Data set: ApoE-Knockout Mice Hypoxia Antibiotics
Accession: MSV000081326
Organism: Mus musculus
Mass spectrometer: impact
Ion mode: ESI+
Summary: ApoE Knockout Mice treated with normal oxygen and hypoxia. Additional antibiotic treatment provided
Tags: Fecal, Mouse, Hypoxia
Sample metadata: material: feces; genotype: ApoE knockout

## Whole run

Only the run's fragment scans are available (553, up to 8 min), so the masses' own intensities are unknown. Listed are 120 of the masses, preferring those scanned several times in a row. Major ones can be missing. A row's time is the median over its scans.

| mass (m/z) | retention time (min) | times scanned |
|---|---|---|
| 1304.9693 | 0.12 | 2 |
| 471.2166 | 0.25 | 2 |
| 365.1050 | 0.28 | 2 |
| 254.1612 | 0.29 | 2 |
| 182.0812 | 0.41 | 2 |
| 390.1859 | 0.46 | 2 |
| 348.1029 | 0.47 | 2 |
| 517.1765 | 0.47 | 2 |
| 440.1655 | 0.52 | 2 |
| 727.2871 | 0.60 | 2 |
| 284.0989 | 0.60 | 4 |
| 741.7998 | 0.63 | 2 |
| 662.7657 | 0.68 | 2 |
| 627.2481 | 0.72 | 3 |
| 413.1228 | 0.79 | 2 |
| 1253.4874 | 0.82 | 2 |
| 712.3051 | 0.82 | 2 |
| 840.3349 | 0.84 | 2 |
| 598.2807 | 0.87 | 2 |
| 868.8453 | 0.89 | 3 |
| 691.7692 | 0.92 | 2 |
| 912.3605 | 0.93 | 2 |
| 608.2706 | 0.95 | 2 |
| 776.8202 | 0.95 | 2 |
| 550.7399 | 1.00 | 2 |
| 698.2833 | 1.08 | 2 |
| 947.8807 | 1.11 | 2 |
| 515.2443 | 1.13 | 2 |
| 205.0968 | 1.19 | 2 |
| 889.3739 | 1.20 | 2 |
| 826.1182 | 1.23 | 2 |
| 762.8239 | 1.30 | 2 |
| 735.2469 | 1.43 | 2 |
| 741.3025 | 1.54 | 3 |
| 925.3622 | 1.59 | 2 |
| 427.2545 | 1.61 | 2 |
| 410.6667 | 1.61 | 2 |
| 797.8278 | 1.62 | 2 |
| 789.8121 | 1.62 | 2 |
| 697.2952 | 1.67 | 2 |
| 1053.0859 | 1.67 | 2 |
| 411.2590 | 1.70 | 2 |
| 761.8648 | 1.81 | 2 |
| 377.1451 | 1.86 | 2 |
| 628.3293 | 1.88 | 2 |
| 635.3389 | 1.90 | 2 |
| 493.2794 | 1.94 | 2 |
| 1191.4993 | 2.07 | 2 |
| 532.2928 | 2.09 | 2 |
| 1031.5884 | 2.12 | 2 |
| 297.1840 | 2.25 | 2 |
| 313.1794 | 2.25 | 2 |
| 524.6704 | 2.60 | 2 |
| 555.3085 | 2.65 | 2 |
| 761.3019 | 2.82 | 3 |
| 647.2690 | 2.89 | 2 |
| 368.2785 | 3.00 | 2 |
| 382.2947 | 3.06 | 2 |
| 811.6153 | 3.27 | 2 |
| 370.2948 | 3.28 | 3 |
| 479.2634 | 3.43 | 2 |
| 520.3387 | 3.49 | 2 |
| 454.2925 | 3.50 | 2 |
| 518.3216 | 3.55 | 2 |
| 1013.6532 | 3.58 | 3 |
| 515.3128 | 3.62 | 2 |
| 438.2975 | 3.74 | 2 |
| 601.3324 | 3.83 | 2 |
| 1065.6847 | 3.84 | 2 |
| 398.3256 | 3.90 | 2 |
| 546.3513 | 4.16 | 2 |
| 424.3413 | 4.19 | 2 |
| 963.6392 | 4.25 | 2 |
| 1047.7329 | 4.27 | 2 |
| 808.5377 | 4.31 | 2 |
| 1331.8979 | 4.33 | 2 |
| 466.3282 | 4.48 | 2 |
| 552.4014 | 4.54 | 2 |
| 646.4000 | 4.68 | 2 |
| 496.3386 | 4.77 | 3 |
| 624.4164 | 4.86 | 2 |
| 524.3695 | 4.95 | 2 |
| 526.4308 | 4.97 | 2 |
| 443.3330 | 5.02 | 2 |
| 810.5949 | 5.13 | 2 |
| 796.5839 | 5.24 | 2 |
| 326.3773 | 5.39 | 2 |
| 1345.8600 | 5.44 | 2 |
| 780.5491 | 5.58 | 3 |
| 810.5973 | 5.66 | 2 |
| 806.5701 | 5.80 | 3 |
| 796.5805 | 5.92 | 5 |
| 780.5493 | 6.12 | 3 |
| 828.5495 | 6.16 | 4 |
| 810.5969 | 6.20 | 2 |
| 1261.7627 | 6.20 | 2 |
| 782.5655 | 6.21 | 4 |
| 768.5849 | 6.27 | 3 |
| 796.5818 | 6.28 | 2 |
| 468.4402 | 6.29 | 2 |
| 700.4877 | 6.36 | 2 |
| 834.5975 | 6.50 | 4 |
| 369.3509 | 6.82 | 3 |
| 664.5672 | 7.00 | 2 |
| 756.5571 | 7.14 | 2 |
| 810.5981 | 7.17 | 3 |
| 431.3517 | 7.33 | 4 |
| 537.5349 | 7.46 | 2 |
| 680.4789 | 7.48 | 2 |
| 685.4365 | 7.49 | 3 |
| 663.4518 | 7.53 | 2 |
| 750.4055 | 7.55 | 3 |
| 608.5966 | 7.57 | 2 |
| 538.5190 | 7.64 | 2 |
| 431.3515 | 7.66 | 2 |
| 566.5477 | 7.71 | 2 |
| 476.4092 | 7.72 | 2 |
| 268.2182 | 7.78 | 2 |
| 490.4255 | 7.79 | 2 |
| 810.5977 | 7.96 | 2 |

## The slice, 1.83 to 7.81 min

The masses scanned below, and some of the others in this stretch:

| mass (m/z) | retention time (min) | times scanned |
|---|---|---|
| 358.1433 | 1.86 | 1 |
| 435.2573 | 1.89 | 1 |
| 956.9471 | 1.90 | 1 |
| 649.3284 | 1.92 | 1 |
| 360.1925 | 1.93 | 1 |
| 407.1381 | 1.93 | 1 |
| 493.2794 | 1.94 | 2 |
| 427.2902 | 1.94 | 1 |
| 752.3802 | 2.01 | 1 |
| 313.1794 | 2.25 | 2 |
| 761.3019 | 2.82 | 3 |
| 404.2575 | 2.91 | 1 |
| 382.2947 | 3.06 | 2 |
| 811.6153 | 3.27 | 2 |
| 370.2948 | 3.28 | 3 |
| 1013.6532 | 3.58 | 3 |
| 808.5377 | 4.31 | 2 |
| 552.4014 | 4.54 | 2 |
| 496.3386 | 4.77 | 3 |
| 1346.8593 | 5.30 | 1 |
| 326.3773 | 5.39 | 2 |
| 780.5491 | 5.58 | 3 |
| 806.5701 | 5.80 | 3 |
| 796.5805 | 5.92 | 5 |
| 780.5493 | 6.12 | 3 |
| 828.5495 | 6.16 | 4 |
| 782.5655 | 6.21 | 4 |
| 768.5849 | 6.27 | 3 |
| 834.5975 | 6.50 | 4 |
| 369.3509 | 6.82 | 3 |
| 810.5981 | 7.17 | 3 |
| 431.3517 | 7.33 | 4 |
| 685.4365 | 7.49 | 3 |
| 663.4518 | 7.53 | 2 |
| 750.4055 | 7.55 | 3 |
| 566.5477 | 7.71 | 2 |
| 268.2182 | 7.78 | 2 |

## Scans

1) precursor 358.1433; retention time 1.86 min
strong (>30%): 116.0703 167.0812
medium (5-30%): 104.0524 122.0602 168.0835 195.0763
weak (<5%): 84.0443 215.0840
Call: C15H24N3O5S+; most likely C15H23N3O5S as [M+H]+. No structure assigned. Estimated probability 0.84.
Ranked candidates: CSCCC(NC(=O)C1CCC(=O)N1)C(=O)N1CCCC1C(=O)O as [M+H]+ (in silico), p=20% | Glu-Met-Pro, CSCCC(NC(=O)C(N)CCC(=O)O)C(=O)N1CCCC1C(=O)O as [M+H-H2O]+, p=4% | something else, p=76%
Peak formulas, by exact mass: 215.0840 = C9H15N2O2S+ | 195.0763 = C9H11N2O3+ | 167.0812 = C8H11N2O2+ | 122.0602 = C7H8NO+ | 116.0703 = C5H10NO2+ | 104.0524 = C4H10NS+ | 84.0443 = C4H6NO+

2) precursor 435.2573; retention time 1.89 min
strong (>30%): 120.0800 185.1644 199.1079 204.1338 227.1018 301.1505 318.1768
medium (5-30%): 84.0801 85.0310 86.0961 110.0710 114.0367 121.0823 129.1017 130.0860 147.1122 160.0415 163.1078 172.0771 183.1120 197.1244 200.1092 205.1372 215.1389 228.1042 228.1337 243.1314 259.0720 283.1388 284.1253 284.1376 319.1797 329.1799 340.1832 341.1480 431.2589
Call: By mass alone: 163.1078 C6H15N2O3+, 147.1122 C6H15N2O2+, 130.0860 C6H12NO2+, 120.0800 C8H10N+, 110.0710 C5H8N3+, 86.0961 C5H12N+, 84.0801 C5H10N+. Possible markers: 120.0800 (phenylalanine immonium), 86.0961 (leucine or isoleucine immonium).

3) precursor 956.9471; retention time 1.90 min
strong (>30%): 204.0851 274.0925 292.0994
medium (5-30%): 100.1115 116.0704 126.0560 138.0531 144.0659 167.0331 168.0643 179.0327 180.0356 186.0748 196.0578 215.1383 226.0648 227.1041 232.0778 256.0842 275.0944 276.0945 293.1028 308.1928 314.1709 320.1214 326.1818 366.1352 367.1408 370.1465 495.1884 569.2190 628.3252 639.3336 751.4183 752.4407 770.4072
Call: By mass alone: 144.0659 C6H10NO3+, 116.0704 C5H10NO2+, 100.1115 C6H14N+.

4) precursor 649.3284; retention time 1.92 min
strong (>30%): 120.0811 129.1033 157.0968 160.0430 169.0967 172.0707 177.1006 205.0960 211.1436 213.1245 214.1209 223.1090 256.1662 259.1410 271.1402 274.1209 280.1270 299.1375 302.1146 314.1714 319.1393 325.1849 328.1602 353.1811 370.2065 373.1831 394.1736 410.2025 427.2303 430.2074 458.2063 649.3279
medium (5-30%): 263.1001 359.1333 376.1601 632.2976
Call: By mass alone: 172.0707 C6H10N3O3+, 169.0967 C8H13N2O2+, 157.0968 C7H13N2O2+, 120.0811 C8H10N+. Possible markers: 120.0811 (phenylalanine immonium).

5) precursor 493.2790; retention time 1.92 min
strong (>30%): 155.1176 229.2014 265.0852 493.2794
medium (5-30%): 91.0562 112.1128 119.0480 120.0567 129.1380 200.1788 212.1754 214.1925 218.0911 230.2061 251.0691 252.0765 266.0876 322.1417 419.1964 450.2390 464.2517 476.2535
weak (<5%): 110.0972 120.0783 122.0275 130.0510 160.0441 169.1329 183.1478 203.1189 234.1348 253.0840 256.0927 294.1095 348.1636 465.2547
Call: [M+H]+ of C28H36N4O4; a weak lead is O=C1C2c3cc(ccc3OC2c2ccc(O)cc2)C2CC(O)=NCCCN1CCCCNCCCN2 or something close to it. Estimated probability 0.51.
Ranked candidates for C28H36N4O4 [M+H]+: O=C1C2c3cc(ccc3OC2c2ccc(O)cc2)C2CC(O)=NCCCN1CCCCNCCCN2, p=35% | O=C1CC2NCCCNCCCCN(CCCN1)C(=O)C=Cc1ccc(O)c(c1)Oc1ccc2cc1, p=12% | O=C1CC2NCCCNCCCCN(CCCN1)C(=O)C1c3c(cccc32)OC1c1ccc(O)cc1, p=11% | O=C1CC2NCCCCNCCCN(CCCN1)C(=O)C1c3cc2ccc3OC1c1ccc(O)cc1, p=6% | something else, p=36%
Peak formulas, by exact mass: 493.2794 = C28H37N4O4+ (precursor) | 476.2535 = C28H34N3O4+ | 464.2517 = C27H34N3O4+ | 450.2390 = C26H32N3O4+ | 419.1964 = C25H27N2O4+ | 265.0852 = C17H13O3+ | 252.0765 = C14H10N3O2+ | 251.0691 = C16H11O3+ | 229.2014 = C11H25N4O+ | 218.0911 = C11H12N3O2+ | 212.1754 = C11H22N3O+ | 169.1329 = C9H17N2O+ | 155.1176 = C8H15N2O+ | 129.1380 = C7H17N2+ | 120.0567 = C8H8O+• | 119.0480 = C8H7O+ | 112.1128 = C7H14N+ | 110.0972 = C7H12N+

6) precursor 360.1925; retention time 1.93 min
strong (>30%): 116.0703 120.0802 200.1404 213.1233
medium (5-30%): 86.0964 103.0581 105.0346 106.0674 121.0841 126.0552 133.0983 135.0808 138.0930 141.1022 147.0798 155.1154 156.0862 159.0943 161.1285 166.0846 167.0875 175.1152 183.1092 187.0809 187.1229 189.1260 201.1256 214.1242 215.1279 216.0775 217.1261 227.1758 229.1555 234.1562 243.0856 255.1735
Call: Best ion formula, uncertain: C19H26N3O4+. A better scan would help confirm this. Estimated probability 0.70.
Ranked candidates for C19H25N3O4 [M+H]+: Phe-Pro-Pro, NC(Cc1ccccc1)C(=O)N1CCCC1C(=O)N1CCCC1C(=O)O, p=12% | something else, p=88%
Peak formulas, by exact mass: 255.1735 = C18H23O+ | 216.0775 = C13H12O3+• | 213.1233 = C10H17N2O3+ | 201.1256 = C12H15N3+• | 189.1260 = C11H15N3+• | 187.1229 = C12H15N2+ | 161.1285 = C7H17N2O2+ | 147.0798 = C10H11O+ | 141.1022 = C7H13N2O+ | 135.0808 = C9H11O+ | 126.0552 = C6H8NO2+ | 120.0802 = C8H10N+ | 116.0703 = C5H10NO2+ | 86.0964 = C5H12N+

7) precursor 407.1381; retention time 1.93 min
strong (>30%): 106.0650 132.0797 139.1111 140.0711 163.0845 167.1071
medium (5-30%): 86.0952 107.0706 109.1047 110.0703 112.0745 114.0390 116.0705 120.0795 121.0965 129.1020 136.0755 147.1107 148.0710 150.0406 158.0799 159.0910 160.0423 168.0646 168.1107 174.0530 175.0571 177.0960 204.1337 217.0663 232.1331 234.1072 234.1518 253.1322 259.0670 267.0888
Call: C18H23N4O5S+; most likely C18H22N4O5S as [M+H]+. No structure assigned. A better scan would help confirm this. Estimated probability 0.75.
Ranked candidates for C18H22N4O5S [M+H]+: CNC(=O)NC(C(=O)NC1C(=O)N2C1SC(C)(C)C2C(=O)O)c1ccccc1, p=17% | CC1(C)SC2C(NC(=O)C(NC(=O)CN)c3ccccc3)C(=O)N2C1C(=O)O, p=13% | something else, p=70%
Peak formulas, by exact mass: 234.1072 = C8H16N3O5+ | 232.1331 = C14H18NO2+ | 217.0663 = C11H11N3S+• | 204.1337 = C8H18N3O3+ | 175.0571 = C11H11S+ | 168.0646 = C8H10NO3+ | 167.1071 = C10H15O2+ | 160.0423 = C6H10NO2S+ | 159.0910 = C10H11N2+ | 148.0710 = C4H10N3O3+ | 140.0711 = C7H10NO2+ | 139.1111 = C9H15O+ | 136.0755 = C8H10NO+ | 132.0797 = C9H10N+ | 129.1020 = C6H13N2O+ | 121.0965 = C4H13N2O2+ | 116.0705 = C5H10NO2+ | 110.0703 = C5H8N3+ | 106.0650 = C7H8N+

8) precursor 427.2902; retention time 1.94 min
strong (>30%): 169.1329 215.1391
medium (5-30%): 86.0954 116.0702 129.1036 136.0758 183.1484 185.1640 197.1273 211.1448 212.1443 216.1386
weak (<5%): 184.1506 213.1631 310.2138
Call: C21H39N4O5+; most likely C21H38N4O5 as [M+H]+. No structure assigned. A better scan would help confirm this. Estimated probability 0.88.
Ranked candidates for C21H38N4O5 [M+H]+: CC(C)CC(NC(=O)C(N)C(C)C)C(=O)N1CCCC1C(=O)NC(C(=O)O)C(C)C, p=5% | CCC(C)C(NC(=O)C(N)C(C)C)C(=O)N1CCCC1C(=O)NC(C(=O)O)C(C)C (in silico), p=4% | CC(C)CC(N)C(=O)NC(C(=O)N1CCCC1C(=O)NC(C(=O)O)C(C)C)C(C)C (in silico), p=3% | something else, p=88%
Peak formulas, by exact mass: 216.1386 = C14H18NO+ | 215.1391 = C10H19N2O3+ | 213.1631 = C16H21+ | 197.1273 = C10H17N2O2+ | 185.1640 = C10H21N2O+ | 183.1484 = C10H19N2O+ | 169.1329 = C9H17N2O+ | 136.0758 = C8H10NO+ | 116.0702 = C5H10NO2+ | 86.0954 = C5H12N+

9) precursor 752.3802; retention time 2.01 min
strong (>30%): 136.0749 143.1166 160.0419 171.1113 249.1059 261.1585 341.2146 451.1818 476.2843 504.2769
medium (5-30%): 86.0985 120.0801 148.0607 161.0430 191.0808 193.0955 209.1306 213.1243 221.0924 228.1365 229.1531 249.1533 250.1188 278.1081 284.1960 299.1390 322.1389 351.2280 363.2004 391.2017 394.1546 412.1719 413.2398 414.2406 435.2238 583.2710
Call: By mass alone: 120.0801 C8H10N+. Possible markers: 120.0801 (phenylalanine immonium).

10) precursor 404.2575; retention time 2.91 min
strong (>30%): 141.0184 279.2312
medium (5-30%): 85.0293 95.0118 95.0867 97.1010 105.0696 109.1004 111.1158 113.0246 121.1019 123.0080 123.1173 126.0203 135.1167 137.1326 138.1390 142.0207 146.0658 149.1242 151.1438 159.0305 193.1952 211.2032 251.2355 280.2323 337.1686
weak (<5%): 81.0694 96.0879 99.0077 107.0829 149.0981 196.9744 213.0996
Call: By mass alone: 141.0184 C6H5O4+, 137.1326 C10H17+, 135.1167 C10H15+, 123.1173 C9H15+, 109.1004 C8H13+, 105.0696 C8H9+, 97.1010 C7H13+.

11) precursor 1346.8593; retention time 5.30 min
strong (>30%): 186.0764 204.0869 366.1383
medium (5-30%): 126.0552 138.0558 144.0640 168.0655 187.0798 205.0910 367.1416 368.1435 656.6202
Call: By mass alone: 168.0655 C8H10NO3+, 126.0552 C6H8NO2+.

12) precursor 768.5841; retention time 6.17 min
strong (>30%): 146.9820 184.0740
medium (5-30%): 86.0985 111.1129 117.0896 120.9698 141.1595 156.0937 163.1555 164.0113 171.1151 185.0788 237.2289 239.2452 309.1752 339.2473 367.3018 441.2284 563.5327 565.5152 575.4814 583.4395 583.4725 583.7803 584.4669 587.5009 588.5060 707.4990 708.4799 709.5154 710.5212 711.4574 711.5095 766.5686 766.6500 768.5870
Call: Best ion formula, uncertain: C42H84NNaO7P+. A better scan would help confirm this. Estimated probability 0.67.
Peak formulas, by exact mass: 768.5870 = C42H84NNaO7P+ (precursor) | 709.5154 = C39H75NaO7P+ | 587.5009 = C36H68NaO4+ | 575.4814 = C33H68O5P+ | 565.5152 = C34H70NaO4+ | 146.9820 = C2H5NaO4P+

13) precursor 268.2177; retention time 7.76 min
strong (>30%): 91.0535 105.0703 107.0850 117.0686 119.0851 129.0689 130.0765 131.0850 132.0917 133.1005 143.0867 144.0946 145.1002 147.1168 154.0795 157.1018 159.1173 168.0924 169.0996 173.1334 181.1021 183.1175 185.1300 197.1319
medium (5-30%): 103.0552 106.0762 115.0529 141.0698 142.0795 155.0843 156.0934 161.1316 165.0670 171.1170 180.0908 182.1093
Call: No annotation.

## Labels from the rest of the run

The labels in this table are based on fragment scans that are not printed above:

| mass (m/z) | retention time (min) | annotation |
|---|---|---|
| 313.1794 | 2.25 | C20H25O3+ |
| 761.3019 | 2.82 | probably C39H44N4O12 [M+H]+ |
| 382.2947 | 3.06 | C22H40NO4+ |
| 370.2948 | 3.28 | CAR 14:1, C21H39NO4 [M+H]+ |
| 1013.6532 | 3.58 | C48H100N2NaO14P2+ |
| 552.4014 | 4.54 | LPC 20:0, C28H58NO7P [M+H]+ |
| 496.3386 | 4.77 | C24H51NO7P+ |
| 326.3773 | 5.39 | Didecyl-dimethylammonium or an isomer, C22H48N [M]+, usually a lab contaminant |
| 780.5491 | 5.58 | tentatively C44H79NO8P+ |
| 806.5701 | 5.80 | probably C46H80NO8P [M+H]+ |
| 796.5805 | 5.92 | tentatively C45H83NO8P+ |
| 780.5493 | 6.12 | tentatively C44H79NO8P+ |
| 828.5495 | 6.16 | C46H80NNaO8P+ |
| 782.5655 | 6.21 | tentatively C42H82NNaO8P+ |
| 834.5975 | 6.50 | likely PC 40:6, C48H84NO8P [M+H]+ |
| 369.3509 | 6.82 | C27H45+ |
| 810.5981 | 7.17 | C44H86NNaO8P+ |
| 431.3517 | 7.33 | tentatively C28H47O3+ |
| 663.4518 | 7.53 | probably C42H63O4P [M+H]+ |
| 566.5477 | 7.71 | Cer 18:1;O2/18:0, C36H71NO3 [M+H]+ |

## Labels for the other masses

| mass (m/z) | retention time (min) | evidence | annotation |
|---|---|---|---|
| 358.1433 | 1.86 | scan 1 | probably C15H23N3O5S [M+H]+ |
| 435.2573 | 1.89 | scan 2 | unknown |
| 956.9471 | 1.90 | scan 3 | unknown |
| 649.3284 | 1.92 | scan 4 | unknown |
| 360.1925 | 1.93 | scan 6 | tentatively C19H26N3O4+ |
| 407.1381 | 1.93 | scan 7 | probably C18H22N4O5S [M+H]+ |
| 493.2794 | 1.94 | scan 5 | tentatively O=C1C2c3cc(ccc3OC2c2ccc(O)cc2)C2CC(O)=NCCCN1CCCCNCCCN2 or an isomer, C28H36N4O4 [M+H]+ |
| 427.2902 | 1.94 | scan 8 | probably C21H38N4O5 [M+H]+ |
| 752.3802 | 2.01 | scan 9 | unknown |
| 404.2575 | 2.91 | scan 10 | unknown |
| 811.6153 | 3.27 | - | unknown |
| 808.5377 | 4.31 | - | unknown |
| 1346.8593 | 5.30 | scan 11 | unknown |
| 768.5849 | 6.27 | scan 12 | tentatively C42H84NNaO7P+ |
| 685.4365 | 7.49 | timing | probably [M+Na]+ of the molecule that gives 663.4518 (C42H63O4P) |
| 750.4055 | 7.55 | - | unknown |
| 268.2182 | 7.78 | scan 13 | unknown |

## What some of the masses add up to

- At 7.53 min, 2 masses probably come from one molecule, C42H63O4P: 663.4518 [M+H]+ and 685.4365 [M+Na]+.